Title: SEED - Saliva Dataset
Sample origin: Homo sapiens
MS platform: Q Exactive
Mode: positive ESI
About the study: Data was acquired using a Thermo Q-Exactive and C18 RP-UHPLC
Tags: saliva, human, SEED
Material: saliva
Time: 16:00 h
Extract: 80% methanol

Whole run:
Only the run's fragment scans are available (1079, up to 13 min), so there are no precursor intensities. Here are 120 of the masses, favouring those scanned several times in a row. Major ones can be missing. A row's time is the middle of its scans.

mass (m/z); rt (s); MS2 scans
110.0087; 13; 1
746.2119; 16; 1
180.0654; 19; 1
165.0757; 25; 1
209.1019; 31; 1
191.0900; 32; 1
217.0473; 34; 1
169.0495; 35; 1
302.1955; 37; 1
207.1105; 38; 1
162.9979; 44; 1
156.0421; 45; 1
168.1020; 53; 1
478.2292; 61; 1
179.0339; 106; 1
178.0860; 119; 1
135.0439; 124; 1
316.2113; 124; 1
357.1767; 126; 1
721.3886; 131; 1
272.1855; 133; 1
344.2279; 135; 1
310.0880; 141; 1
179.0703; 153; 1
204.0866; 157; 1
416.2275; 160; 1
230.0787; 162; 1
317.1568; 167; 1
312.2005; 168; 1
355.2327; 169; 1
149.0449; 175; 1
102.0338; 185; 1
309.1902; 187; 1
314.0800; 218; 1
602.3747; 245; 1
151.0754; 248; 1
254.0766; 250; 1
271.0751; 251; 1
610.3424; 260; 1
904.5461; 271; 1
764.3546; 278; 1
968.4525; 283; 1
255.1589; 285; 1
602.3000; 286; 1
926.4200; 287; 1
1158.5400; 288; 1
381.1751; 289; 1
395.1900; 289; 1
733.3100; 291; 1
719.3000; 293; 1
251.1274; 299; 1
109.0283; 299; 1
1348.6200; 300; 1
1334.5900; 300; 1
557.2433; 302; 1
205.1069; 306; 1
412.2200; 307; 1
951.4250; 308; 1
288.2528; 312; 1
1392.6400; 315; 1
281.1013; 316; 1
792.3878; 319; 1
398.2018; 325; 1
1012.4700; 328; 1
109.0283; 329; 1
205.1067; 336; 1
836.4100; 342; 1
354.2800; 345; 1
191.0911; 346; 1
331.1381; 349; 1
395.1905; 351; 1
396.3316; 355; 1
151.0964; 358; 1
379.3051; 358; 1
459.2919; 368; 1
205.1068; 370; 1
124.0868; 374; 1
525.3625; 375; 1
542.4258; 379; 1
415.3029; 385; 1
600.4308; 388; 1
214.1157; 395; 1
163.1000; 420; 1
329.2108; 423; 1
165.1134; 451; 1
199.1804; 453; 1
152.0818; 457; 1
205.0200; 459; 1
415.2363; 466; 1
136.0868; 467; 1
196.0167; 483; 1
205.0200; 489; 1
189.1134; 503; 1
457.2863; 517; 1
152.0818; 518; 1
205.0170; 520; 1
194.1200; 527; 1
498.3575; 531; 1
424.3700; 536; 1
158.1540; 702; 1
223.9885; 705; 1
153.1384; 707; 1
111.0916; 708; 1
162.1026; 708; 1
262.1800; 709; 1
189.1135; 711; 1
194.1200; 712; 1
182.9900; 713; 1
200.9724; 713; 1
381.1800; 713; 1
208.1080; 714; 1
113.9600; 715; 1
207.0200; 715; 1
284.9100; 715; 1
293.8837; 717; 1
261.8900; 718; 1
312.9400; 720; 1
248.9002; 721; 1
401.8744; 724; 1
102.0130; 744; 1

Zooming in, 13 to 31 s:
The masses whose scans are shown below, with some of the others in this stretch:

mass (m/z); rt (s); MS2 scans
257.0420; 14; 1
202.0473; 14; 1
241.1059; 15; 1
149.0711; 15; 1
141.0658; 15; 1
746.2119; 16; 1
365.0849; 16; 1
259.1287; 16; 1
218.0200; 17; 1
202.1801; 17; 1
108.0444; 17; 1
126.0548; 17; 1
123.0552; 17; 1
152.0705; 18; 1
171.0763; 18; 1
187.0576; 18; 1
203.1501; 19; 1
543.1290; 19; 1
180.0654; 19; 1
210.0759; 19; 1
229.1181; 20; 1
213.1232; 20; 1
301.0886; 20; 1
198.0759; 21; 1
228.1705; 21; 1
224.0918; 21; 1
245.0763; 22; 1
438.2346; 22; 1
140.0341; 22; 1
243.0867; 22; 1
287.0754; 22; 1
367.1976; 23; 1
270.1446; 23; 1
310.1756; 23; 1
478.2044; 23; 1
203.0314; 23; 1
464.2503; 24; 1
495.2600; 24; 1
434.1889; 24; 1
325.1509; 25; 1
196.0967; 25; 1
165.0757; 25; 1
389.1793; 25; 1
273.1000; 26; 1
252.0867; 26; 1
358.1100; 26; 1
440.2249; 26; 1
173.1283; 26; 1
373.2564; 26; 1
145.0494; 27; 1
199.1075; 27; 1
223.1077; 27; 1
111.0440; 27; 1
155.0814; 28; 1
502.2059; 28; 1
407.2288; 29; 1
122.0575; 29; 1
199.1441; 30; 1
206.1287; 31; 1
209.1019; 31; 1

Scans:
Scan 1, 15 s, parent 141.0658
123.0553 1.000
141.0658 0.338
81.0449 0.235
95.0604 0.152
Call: [M+H]+ of C6H8N2O2; best candidate, uncertain: imidazole propionate, O=C(O)CCc1c[nH]cn1.
Possible structures for C6H8N2O2 [M+H]+ (probability):
  imidazole propionate, O=C(O)CCc1c[nH]cn1 53%
  2-(1,2-dihydropyrazin-2-yl)acetic acid, O=C(O)CC1C=NC=CN1 5%
  none of these 42%
Peak assignments:
  m/z 81.0449 C4H5N2+ (loss of C2H4O2)
  m/z 95.0604 C5H7N2+ (loss of CH2O2)
  m/z 123.0553 C6H7N2O+ (loss of H2O)
  m/z 141.0658 precursor

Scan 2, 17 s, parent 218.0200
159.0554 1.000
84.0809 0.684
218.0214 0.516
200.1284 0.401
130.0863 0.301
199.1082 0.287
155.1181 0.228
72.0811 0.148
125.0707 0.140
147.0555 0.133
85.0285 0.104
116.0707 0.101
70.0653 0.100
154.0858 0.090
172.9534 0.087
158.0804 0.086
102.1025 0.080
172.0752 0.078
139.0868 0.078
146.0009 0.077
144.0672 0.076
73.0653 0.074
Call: Small ions: 85.0285 C4H5O2+, 70.0653 C4H8N+.

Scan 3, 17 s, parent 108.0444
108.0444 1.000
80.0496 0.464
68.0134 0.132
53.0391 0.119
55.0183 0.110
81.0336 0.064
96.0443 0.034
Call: Tentative composition C6H6NO+.
Peak assignments:
  m/z 53.0391 C4H5+ (loss of C2HNO)
  m/z 55.0183 C3H3O+ (loss of C3H3N)
  m/z 68.0134 C3H2NO+ (loss of C3H4)
  m/z 80.0496 C5H6N+ (loss of CO)
  m/z 81.0336 C5H5O+ (loss of HCN)
  m/z 108.0444 precursor

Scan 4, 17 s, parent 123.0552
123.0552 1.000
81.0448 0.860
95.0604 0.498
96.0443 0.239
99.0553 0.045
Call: Elutes with scan 1, and the two masses fit one molecule, C6H8N2O2, as [M+H]+ there and [M+H-H2O]+ here. That would make the ion C6H7N2O+.
Peak assignments:
  m/z 81.0448 C4H5N2+ (loss of C2H2O)
  m/z 95.0604 C5H7N2+ (loss of CO)
  m/z 96.0443 C5H6NO+ (loss of HCN)
  m/z 123.0552 precursor

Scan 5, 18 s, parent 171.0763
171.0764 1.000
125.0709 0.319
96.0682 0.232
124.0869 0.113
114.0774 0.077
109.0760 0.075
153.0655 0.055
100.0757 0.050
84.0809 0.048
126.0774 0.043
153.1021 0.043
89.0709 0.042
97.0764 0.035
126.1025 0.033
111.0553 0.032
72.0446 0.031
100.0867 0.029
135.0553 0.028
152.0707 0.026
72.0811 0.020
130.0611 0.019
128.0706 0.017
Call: Ion C7H11N2O3+, likely [M+H]+ of C7H10N2O3; structure open.
Peak assignments:
  m/z 72.0446 C3H6NO+ (loss of C4H5NO2)
  m/z 72.0811 C4H10N+ (loss of C3HNO3)
  m/z 84.0809 C5H10N+ (loss of C2HNO3)
  m/z 89.0709 C3H9N2O+ (loss of C4H2O2)
  m/z 97.0764 C5H9N2+ (loss of C2H2O3)
  m/z 100.0757 C5H10NO+ (loss of C2HNO2)
  m/z 109.0760 C6H9N2+ (loss of CH2O3)
  m/z 111.0553 C5H7N2O+ (loss of C2H4O2)
  m/z 125.0709 C6H9N2O+ (loss of CH2O2)
  m/z 128.0706 C6H10NO2+ (loss of HNCO)
  m/z 135.0553 C7H7N2O+ (loss of 2 H2O)
  m/z 153.0655 C7H9N2O2+ (loss of H2O)
  m/z 171.0764 precursor

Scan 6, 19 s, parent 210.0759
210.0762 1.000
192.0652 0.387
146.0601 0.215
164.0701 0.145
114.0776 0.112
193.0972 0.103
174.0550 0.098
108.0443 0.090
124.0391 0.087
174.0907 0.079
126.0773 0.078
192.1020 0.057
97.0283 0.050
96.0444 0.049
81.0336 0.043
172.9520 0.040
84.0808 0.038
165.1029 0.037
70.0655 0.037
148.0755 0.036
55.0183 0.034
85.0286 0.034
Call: Composition C10H12NO4+; not identified further.
Peak assignments:
  m/z 55.0183 C3H3O+
  m/z 70.0655 C4H8N+
  m/z 81.0336 C5H5O+
  m/z 85.0286 C4H5O2+
  m/z 96.0444 C5H6NO+
  m/z 97.0283 C5H5O2+
  m/z 108.0443 C6H6NO+
  m/z 124.0391 C6H6NO2+ (loss of C4H6O2)
  m/z 146.0601 C9H8NO+ (loss of CH2O2 + H2O)
  m/z 148.0755 C9H10NO+ (loss of CH2O3)
  m/z 164.0701 C9H10NO2+ (loss of CH2O2)
  m/z 174.0550 C10H8NO2+ (loss of 2 H2O)
  m/z 192.0652 C10H10NO3+ (loss of H2O)
  m/z 210.0762 precursor

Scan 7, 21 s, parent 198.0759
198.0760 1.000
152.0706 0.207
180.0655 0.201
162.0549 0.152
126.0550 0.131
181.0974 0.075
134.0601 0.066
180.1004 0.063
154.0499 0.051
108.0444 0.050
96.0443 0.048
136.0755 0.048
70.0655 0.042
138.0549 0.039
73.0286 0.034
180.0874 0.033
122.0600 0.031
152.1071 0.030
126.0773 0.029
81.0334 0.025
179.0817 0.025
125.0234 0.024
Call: Composition C9H12NO4+; not identified further.
Peak assignments:
  m/z 70.0655 C4H8N+
  m/z 73.0286 C3H5O2+
  m/z 81.0334 C5H5O+
  m/z 96.0443 C5H6NO+
  m/z 108.0444 C6H6NO+ (loss of C3H6O3)
  m/z 122.0600 C7H8NO+ (loss of C2H4O3)
  m/z 125.0234 C6H5O3+ (loss of C3H7NO)
  m/z 126.0550 C6H8NO2+ (loss of C3H4O2)
  m/z 134.0601 C8H8NO+ (loss of CH2O2 + H2O)
  m/z 136.0755 C8H10NO+ (loss of CH2O3)
  m/z 138.0549 C7H8NO2+ (loss of C2H4O2)
  m/z 152.0706 C8H10NO2+ (loss of CH2O2)
  m/z 154.0499 C7H8NO3+ (loss of C2H4O)
  m/z 162.0549 C9H8NO2+ (loss of 2 H2O)
  m/z 180.0655 C9H10NO3+ (loss of H2O)
  m/z 198.0760 precursor

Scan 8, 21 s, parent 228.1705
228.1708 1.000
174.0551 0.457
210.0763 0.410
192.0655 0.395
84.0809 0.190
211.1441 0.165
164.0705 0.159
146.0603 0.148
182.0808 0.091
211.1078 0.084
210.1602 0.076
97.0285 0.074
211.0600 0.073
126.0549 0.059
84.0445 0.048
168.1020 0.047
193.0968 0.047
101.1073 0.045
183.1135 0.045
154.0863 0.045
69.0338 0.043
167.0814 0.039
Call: Tentative composition C11H22N3O2+. The call may need more than this one scan.

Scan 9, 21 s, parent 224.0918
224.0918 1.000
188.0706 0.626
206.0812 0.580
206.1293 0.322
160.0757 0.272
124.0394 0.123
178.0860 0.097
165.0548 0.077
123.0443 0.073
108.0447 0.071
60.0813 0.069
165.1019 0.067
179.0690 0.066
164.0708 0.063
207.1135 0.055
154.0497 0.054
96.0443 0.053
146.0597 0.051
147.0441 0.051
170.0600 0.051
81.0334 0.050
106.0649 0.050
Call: Composition C11H14NO4+; not identified further.
Peak assignments:
  m/z 60.0813 C3H10N+
  m/z 81.0334 C5H5O+
  m/z 96.0443 C5H6NO+
  m/z 106.0649 C7H8N+
  m/z 108.0447 C6H6NO+
  m/z 123.0443 C7H7O2+
  m/z 124.0394 C6H6NO2+
  m/z 146.0597 C9H8NO+ (loss of C2H6O3)
  m/z 147.0441 C9H7O2+ (loss of C2H7NO2)
  m/z 154.0497 C7H8NO3+ (loss of C4H6O)
  m/z 160.0757 C10H10NO+ (loss of CH2O2 + H2O)
  m/z 164.0708 C9H10NO2+ (loss of C2H4O2)
  m/z 165.0548 C9H9O3+ (loss of C2H5NO)
  m/z 170.0600 C11H8NO+ (loss of 3 H2O)
  m/z 178.0860 C10H12NO2+ (loss of CH2O2)
  m/z 188.0706 C11H10NO2+ (loss of 2 H2O)
  m/z 206.0812 C11H12NO3+ (loss of H2O)
  m/z 224.0918 precursor

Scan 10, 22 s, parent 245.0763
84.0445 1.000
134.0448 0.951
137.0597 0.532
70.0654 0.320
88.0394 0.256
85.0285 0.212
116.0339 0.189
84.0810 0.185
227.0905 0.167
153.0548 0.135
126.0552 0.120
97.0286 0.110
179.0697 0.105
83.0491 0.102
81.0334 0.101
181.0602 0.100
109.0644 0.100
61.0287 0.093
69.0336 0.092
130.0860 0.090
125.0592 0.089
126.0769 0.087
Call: [M+H]+ of C9H12N2O6; a weak lead is PyroGlu-Asp, O=C(O)CC(NC(=O)C1CCC(=O)N1)C(=O)O or something close to it.
Possible structures (probability):
  PyroGlu-Asp, O=C(O)CC(NC(=O)C1CCC(=O)N1)C(=O)O as [M+H]+ 36%
  NC(CCC(=O)O)C(=O)NC(CC(=O)O)C(=O)O as [M+H-H2O]+ 4%
  none of these 60%
Peak assignments:
  m/z 61.0287 C2H5O2+
  m/z 69.0336 C4H5O+
  m/z 70.0654 C4H8N+
  m/z 81.0334 C5H5O+
  m/z 83.0491 C5H7O+
  m/z 84.0445 C4H6NO+
  m/z 84.0810 C5H10N+
  m/z 85.0285 C4H5O2+
  m/z 88.0394 C3H6NO2+
  m/z 97.0286 C5H5O2+
  m/z 109.0644 C7H9O+
  m/z 116.0339 C4H6NO3+
  m/z 125.0592 C7H9O2+
  m/z 126.0552 C6H8NO2+
  m/z 130.0860 C6H12NO2+
  m/z 134.0448 C4H8NO4+
  m/z 137.0597 C8H9O2+
  m/z 153.0548 C8H9O3+ (loss of CH4N2O3)
  m/z 181.0602 C8H9N2O3+ (loss of CH2O2 + H2O)

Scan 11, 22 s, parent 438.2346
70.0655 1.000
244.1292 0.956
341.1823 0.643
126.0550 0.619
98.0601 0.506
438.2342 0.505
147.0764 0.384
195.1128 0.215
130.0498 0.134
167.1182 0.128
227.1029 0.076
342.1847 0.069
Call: Ion C20H32N5O6+, likely [M+H]+ of C20H31N5O6; structure open.
Possible structures for C20H31N5O6 [M+H]+ (probability):
  NC(=O)CCC(NC(=O)C1CCCN1C(=O)C1CCCN1C(=O)C1CCCN1)C(=O)O (in silico) 22%
  none of these 78%
Peak assignments:
  m/z 70.0655 C4H8N+
  m/z 98.0601 C5H8NO+
  m/z 126.0550 C6H8NO2+
  m/z 130.0498 C5H8NO3+
  m/z 147.0764 C5H11N2O3+
  m/z 167.1182 C9H15N2O+
  m/z 195.1128 C10H15N2O2+
  m/z 227.1029 C10H15N2O4+
  m/z 244.1292 C10H18N3O4+
  m/z 341.1823 C15H25N4O5+ (loss of C5H7NO)
  m/z 438.2342 precursor

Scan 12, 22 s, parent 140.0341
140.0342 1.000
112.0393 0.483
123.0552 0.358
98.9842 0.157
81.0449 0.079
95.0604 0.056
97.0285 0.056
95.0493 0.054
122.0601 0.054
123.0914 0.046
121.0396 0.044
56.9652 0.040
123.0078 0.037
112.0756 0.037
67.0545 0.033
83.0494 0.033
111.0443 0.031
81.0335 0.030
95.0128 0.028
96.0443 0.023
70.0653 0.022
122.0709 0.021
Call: Ion C6H6NO3+, likely [M+H]+ of C6H5NO3; structure open.

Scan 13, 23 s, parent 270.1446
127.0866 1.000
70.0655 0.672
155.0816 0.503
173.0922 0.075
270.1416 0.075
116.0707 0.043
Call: Composition C12H20N3O4+; not identified further. Likely class: Polypeptides.
Peak assignments:
  m/z 70.0655 C4H8N+
  m/z 116.0707 C5H10NO2+
  m/z 127.0866 C6H11N2O+
  m/z 155.0816 C7H11N2O2+
  m/z 173.0922 C7H13N2O3+ (loss of C5H7NO)

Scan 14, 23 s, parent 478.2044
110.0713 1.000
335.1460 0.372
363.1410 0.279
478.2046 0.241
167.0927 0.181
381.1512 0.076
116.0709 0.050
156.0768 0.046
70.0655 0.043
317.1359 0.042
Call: Ion C20H28N7O7+, likely [M+H]+ of C20H27N7O7; structure open.
Possible structures for C20H27N7O7 [M+H]+ (probability):
  O=C(CNC(=O)C1CCC(=O)N1)NCC(=O)NC(Cc1cnc[nH]1)C(=O)N1CCCC1C(=O)O (in silico) 18%
  none of these 82%
Peak assignments:
  m/z 70.0655 C4H8N+
  m/z 110.0713 C5H8N3+
  m/z 116.0709 C5H10NO2+
  m/z 156.0768 C6H10N3O2+
  m/z 167.0927 C7H11N4O+
  m/z 317.1359 C14H17N6O3+
  m/z 335.1460 C14H19N6O4+
  m/z 363.1410 C15H19N6O5+
  m/z 381.1512 C15H21N6O6+ (loss of C5H7NO)
  m/z 478.2046 precursor

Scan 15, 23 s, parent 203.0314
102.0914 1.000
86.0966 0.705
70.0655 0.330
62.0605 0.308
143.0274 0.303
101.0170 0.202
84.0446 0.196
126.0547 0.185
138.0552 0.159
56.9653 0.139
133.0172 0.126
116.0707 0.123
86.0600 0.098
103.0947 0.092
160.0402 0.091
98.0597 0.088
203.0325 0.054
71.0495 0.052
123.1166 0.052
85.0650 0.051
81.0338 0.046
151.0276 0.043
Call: Small ions: 126.0547 C6H8NO2+, 98.0597 C5H8NO+, 86.0600 C4H8NO+, 84.0446 C4H6NO+, 70.0655 C4H8N+.

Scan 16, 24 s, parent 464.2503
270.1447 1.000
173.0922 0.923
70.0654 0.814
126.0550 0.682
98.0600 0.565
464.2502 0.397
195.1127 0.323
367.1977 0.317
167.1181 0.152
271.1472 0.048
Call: [M+H]+ of C22H33N5O6; probably O=C(O)CNC(=O)C1CCCN1C(=O)C1CCCN1C(=O)C1CCCN1C(=O)C1CCCN1 or a near isomer. Likely class: Polypeptides.
Peak assignments:
  m/z 70.0654 C4H8N+
  m/z 98.0600 C5H8NO+
  m/z 126.0550 C6H8NO2+
  m/z 167.1181 C9H15N2O+
  m/z 173.0922 C7H13N2O3+
  m/z 195.1127 C10H15N2O2+
  m/z 270.1447 C12H20N3O4+
  m/z 367.1977 C17H27N4O5+ (loss of C5H7NO)
  m/z 464.2502 precursor

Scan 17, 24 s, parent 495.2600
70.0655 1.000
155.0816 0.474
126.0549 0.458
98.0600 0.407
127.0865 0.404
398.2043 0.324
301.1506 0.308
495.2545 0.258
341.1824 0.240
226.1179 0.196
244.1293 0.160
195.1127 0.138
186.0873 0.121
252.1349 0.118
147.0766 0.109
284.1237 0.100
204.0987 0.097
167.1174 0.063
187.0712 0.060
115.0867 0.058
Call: Small ions: 155.0816 C7H11N2O2+, 147.0766 C5H11N2O3+, 127.0865 C6H11N2O+, 126.0549 C6H8NO2+, 115.0867 C5H11N2O+, 98.0600 C5H8NO+, 70.0655 C4H8N+. Ranked ion formulas (unconfirmed): C27H35N4O5+, score 0.24.

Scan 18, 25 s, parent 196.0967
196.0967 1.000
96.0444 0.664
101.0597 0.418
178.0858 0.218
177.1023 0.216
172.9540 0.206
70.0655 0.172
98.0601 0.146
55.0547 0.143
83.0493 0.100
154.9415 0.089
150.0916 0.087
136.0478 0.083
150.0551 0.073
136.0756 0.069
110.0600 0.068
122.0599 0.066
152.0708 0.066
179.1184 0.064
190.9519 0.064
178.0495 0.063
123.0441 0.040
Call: Ion C10H14NO3+, likely [M+H]+ of C10H13NO3; structure open.
Peak assignments:
  m/z 55.0547 C4H7+
  m/z 70.0655 C4H8N+
  m/z 83.0493 C5H7O+
  m/z 96.0444 C5H6NO+
  m/z 98.0601 C5H8NO+ (loss of C5H6O2)
  m/z 101.0597 C5H9O2+ (loss of C5H5NO)
  m/z 110.0600 C6H8NO+ (loss of C4H6O2)
  m/z 122.0599 C7H8NO+ (loss of C3H6O2)
  m/z 123.0441 C7H7O2+ (loss of C3H7NO)
  m/z 136.0756 C8H10NO+ (loss of C2H4O2)
  m/z 150.0551 C8H8NO2+ (loss of C2H6O)
  m/z 150.0916 C9H12NO+ (loss of CH2O2)
  m/z 152.0708 C8H10NO2+ (loss of C2H4O)
  m/z 178.0858 C10H12NO2+ (loss of H2O)
  m/z 196.0967 precursor

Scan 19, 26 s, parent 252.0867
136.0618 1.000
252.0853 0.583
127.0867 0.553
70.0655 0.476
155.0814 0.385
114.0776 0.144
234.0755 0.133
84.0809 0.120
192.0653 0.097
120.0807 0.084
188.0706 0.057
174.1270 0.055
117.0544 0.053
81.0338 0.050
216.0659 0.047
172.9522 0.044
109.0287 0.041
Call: Tentative composition C12H14NO5+. Another ion of the same compound would help confirm this.

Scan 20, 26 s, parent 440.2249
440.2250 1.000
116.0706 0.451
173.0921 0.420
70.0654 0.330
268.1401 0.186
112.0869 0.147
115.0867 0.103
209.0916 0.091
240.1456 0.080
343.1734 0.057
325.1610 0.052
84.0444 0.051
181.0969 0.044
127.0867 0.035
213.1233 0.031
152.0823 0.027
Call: Ion C18H30N7O6+, likely [M+H]+ of C18H29N7O6; structure open. Likely class: Polypeptides.
Possible structures for C18H29N7O6 [M+H]+ (probability):
  N=C(N)NCCCC(NC(=O)C1CCC(=O)N1)C(=O)NCC(=O)N1CCCC1C(=O)O (in silico) 21%
  none of these 79%
Peak assignments:
  m/z 70.0654 C4H8N+
  m/z 84.0444 C4H6NO+
  m/z 112.0869 C5H10N3+
  m/z 115.0867 C5H11N2O+
  m/z 116.0706 C5H10NO2+
  m/z 127.0867 C6H11N2O+
  m/z 152.0823 C7H10N3O+
  m/z 173.0921 C7H13N2O3+
  m/z 181.0969 C9H13N2O2+
  m/z 209.0916 C10H13N2O3+
  m/z 213.1233 C10H17N2O3+
  m/z 240.1456 C10H18N5O2+
  m/z 268.1401 C11H18N5O3+
  m/z 325.1610 C13H21N6O4+
  m/z 343.1734 C13H23N6O5+ (loss of C5H7NO)
  m/z 440.2250 precursor

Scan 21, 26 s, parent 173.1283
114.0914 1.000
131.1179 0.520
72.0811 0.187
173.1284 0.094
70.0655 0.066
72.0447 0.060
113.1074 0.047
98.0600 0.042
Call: Putatively N-(4-acetamidobutyl)acetamide (C8H16N2O2, [M+H]+): CC(=O)NCCCCNC(C)=O Regioisomers cannot be ruled out by MS2.
Peak assignments:
  m/z 70.0655 C4H8N+
  m/z 72.0447 C3H6NO+
  m/z 72.0811 C4H10N+
  m/z 113.1074 C6H13N2+ (loss of C2H4O2)
  m/z 114.0914 C6H12NO+ from *CCCCNC(C)=O
  m/z 131.1179 C6H15N2O+ (loss of C2H2O)
  m/z 173.1284 precursor

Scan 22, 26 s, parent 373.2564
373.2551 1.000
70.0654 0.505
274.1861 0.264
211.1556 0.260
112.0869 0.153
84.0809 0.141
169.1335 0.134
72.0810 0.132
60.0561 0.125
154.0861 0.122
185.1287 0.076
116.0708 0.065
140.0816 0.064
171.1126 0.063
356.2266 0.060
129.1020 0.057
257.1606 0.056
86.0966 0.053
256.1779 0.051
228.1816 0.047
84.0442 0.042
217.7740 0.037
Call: Ion C16H33N6O4+, likely [M+H]+ of C16H32N6O4; structure open.
Possible structures for C16H32N6O4 [M+H]+ (probability):
  Arg-Val-Val, CC(C)C(NC(=O)C(NC(=O)C(N)CCCN=C(N)N)C(C)C)C(=O)O 50%
  none of these 50%
Peak assignments:
  m/z 70.0654 C4H8N+
  m/z 72.0810 C4H10N+
  m/z 84.0442 C4H6NO+
  m/z 84.0809 C5H10N+
  m/z 86.0966 C5H12N+
  m/z 112.0869 C5H10N3+
  m/z 116.0708 C5H10NO2+
  m/z 129.1020 C6H13N2O+
  m/z 140.0816 C6H10N3O+
  m/z 154.0861 C8H12NO2+
  m/z 169.1335 C9H17N2O+
  m/z 171.1126 C8H15N2O2+
  m/z 185.1287 C9H17N2O2+
  m/z 211.1556 C10H19N4O+
  m/z 228.1816 C10H22N5O+
  m/z 257.1606 C11H21N4O3+
  m/z 373.2551 precursor

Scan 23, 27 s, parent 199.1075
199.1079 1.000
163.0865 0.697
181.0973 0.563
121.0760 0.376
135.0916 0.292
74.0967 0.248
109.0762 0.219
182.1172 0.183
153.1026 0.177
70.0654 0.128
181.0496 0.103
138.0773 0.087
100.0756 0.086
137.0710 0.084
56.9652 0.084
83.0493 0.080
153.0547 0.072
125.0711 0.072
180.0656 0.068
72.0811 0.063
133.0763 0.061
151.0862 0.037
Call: Ion C9H15N2O3+, likely [M+H]+ of C9H14N2O3; structure open.
Possible structures for C9H14N2O3 [M+H]+ (probability):
  2-Methyl-3-(2',3',4'-trihydroxybutyl)pyrazine, Cc1nccnc1CC(O)C(O)CO 26%
  4-(6-methylpyrazin-2-yl)butane-1,2,3-triol, Cc1cncc(CC(O)C(O)CO)n1 22%
  none of these 52%
Peak assignments:
  m/z 70.0654 C4H8N+
  m/z 72.0811 C4H10N+
  m/z 74.0967 C4H12N+
  m/z 83.0493 C5H7O+
  m/z 100.0756 C5H10NO+ (loss of C4H5NO2)
  m/z 109.0762 C6H9N2+ (loss of C3H6O3)
  m/z 121.0760 C7H9N2+ (loss of C2H6O3)
  m/z 125.0711 C6H9N2O+ (loss of C3H6O2)
  m/z 133.0763 C8H9N2+
  m/z 135.0916 C8H11N2+ (loss of CH2O2 + H2O)
  m/z 137.0710 C7H9N2O+ (loss of C2H6O2)
  m/z 151.0862 C8H11N2O+ (loss of CH4O2)
  m/z 153.0547 C8H9O3+ (loss of CH6N2)
  m/z 153.1026 C8H13N2O+ (loss of CH2O2)
  m/z 163.0865 C9H11N2O+ (loss of 2 H2O)
  m/z 181.0973 C9H13N2O2+ (loss of H2O)
  m/z 199.1079 precursor

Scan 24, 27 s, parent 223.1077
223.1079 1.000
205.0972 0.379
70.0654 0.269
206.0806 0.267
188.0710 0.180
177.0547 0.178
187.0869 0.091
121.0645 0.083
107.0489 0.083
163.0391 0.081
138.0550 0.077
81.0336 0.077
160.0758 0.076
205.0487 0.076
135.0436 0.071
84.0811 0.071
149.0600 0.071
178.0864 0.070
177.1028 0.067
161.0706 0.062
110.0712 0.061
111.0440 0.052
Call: Composition C11H15N2O3+; not identified further.
Peak assignments:
  m/z 70.0654 C4H8N+
  m/z 81.0336 C5H5O+
  m/z 84.0811 C5H10N+
  m/z 107.0489 C7H7O+
  m/z 111.0440 C6H7O2+
  m/z 121.0645 C8H9O+
  m/z 135.0436 C8H7O2+ (loss of C3H8N2O)
  m/z 138.0550 C7H8NO2+ (loss of C4H7NO)
  m/z 149.0600 C9H9O2+ (loss of C2H6N2O)
  m/z 160.0758 C10H10NO+ (loss of CH5NO2)
  m/z 161.0706 C9H9N2O+ (loss of C2H6O2)
  m/z 163.0391 C9H7O3+ (loss of C2H8N2)
  m/z 177.0547 C10H9O3+ (loss of CH6N2)
  m/z 177.1028 C10H13N2O+ (loss of CH2O2)
  m/z 178.0864 C10H12NO2+ (loss of CH3NO)
  m/z 187.0869 C11H11N2O+ (loss of 2 H2O)
  m/z 188.0710 C11H10NO2+ (loss of H2O + NH3)
  m/z 205.0972 C11H13N2O2+ (loss of H2O)
  m/z 206.0806 C11H12NO3+ (loss of NH3)
  m/z 223.1079 precursor

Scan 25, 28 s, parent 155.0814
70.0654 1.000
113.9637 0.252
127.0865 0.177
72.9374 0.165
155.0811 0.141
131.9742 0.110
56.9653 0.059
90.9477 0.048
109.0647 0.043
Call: [M+H]+ of C7H10N2O2; a weak lead is Cyclo-prolylglycine, O=C1NCC(=O)N2CCCC12 or something close to it. Likely class: Carboxylic acids and derivatives.
Peak assignments:
  m/z 70.0654 C4H8N+ (loss of C3H3NO2)
  m/z 127.0865 C6H11N2O+ (loss of CO)
  m/z 155.0811 precursor

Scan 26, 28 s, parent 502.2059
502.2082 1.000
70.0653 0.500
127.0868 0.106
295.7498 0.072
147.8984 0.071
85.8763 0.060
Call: Elutes with scan 16, and the two masses fit one molecule, C22H33N5O6, as [M+H]+ there and [M+K]+ here. So this ion is probably C22H33KN5O6+.
Peak assignments:
  m/z 70.0653 C4H8N+
  m/z 127.0868 C6H11N2O+
  m/z 502.2082 precursor

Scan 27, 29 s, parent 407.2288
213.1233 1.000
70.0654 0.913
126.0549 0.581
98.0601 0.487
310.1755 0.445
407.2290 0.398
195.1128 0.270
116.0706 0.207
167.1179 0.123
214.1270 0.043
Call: Ion C20H31N4O5+, likely [M+H]+ of C20H30N4O5; structure open.
Possible structures for C20H30N4O5 [M+H]+ (probability):
  O=C(O)C1CCCN1C(=O)C1CCCN1C(=O)C1CCCN1C(=O)C1CCCN1 (in silico) 22%
  O=C(OC(=O)C1CCCN1C(=O)C1CCCN1)C1CCCN1C(=O)C1CCCN1 4%
  none of these 74%
Peak assignments:
  m/z 70.0654 C4H8N+
  m/z 98.0601 C5H8NO+
  m/z 116.0706 C5H10NO2+
  m/z 126.0549 C6H8NO2+
  m/z 167.1179 C9H15N2O+
  m/z 195.1128 C10H15N2O2+
  m/z 213.1233 C10H17N2O3+
  m/z 310.1755 C15H24N3O4+ (loss of C5H7NO)
  m/z 407.2290 precursor

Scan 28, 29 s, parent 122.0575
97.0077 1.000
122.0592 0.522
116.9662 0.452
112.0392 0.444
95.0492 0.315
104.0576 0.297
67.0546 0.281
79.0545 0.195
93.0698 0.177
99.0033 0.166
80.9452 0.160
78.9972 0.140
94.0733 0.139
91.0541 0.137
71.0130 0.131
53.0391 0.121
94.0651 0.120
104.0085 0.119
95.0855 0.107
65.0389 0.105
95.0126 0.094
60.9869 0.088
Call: Small ions: 67.0546 C5H7+, 53.0391 C4H5+.

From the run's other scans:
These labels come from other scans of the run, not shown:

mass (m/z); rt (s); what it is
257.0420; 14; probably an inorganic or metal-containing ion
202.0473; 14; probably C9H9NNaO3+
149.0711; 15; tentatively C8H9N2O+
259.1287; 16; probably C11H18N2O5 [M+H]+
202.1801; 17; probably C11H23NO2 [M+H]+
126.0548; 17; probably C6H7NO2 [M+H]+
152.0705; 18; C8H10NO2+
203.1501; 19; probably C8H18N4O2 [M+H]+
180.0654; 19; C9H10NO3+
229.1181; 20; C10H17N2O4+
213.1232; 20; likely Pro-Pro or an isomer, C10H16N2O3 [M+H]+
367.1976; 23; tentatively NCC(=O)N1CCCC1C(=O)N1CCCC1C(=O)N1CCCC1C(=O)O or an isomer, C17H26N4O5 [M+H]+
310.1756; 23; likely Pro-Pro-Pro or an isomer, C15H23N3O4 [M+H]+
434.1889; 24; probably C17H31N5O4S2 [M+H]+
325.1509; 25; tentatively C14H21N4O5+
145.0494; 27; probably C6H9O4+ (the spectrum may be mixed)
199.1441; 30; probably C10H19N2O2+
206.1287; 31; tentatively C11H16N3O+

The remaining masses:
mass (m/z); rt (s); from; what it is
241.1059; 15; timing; probably [M+K]+ of the molecule that gives 203.1501 (C8H18N4O2)
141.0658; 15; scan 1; tentatively imidazole propionate, C6H8N2O2 [M+H]+
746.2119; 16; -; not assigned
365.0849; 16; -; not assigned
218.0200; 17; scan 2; not assigned
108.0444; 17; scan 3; tentatively C6H6NO+
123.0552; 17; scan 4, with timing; probably [M+H-H2O]+ of the molecule that gives 141.0658 (tentatively imidazole propionate)
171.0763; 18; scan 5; probably C7H10N2O3 [M+H]+
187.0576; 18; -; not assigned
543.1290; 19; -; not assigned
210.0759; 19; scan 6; C10H12NO4+
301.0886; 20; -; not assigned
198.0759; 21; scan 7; C9H12NO4+
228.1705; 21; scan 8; tentatively C11H22N3O2+
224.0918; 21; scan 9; C11H14NO4+
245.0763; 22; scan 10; tentatively PyroGlu-Asp or an isomer, C9H12N2O6 [M+H]+
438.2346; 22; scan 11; probably C20H31N5O6 [M+H]+
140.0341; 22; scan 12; probably C6H5NO3 [M+H]+
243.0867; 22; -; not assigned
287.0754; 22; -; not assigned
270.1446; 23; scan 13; C12H20N3O4+
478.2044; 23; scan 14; probably C20H27N7O7 [M+H]+
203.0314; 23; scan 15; not assigned
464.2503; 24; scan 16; likely O=C(O)CNC(=O)C1CCCN1C(=O)C1CCCN1C(=O)C1CCCN1C(=O)C1CCCN1 or an isomer, C22H33N5O6 [M+H]+
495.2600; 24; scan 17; not assigned
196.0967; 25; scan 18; probably C10H13NO3 [M+H]+
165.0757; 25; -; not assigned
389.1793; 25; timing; probably [M+Na]+ of the molecule that gives 367.1976 (tentatively NCC(=O)N1CCCC1C(=O)N1CCCC1C(=O)N1CCCC1C(=O)O or an isomer)
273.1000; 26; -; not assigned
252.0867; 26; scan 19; tentatively C12H14NO5+
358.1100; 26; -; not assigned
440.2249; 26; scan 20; probably C18H29N7O6 [M+H]+
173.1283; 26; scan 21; putatively N-(4-acetamidobutyl)acetamide, C8H16N2O2 [M+H]+
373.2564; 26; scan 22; probably C16H32N6O4 [M+H]+
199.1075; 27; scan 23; probably C9H14N2O3 [M+H]+
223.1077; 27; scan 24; C11H15N2O3+
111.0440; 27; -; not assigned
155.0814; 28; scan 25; tentatively Cyclo-prolylglycine or an isomer, C7H10N2O2 [M+H]+
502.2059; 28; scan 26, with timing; probably [M+K]+ of the molecule that gives 464.2503 (C22H33N5O6)
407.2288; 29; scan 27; probably C20H30N4O5 [M+H]+
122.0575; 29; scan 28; not assigned
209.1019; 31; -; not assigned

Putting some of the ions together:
- At 15 s, 2 masses probably come from one molecule, tentatively imidazole propionate (C6H8N2O2): 141.0658 [M+H]+ and 123.0552 [M+H-H2O]+.
- At 19 s, 2 masses probably come from one molecule, C8H18N4O2: 203.1501 [M+H]+ and 241.1059 [M+K]+.
- At 23 s, 2 masses probably come from one molecule, tentatively NCC(=O)N1CCCC1C(=O)N1CCCC1C(=O)N1CCCC1C(=O)O or an isomer (C17H26N4O5): 367.1976 [M+H]+ and 389.1793 [M+Na]+.
- At 24 s, 2 masses probably come from one molecule, likely O=C(O)CNC(=O)C1CCCN1C(=O)C1CCCN1C(=O)C1CCCN1C(=O)C1CCCN1 or an isomer (C22H33N5O6): 464.2503 [M+H]+ and 502.2059 [M+K]+.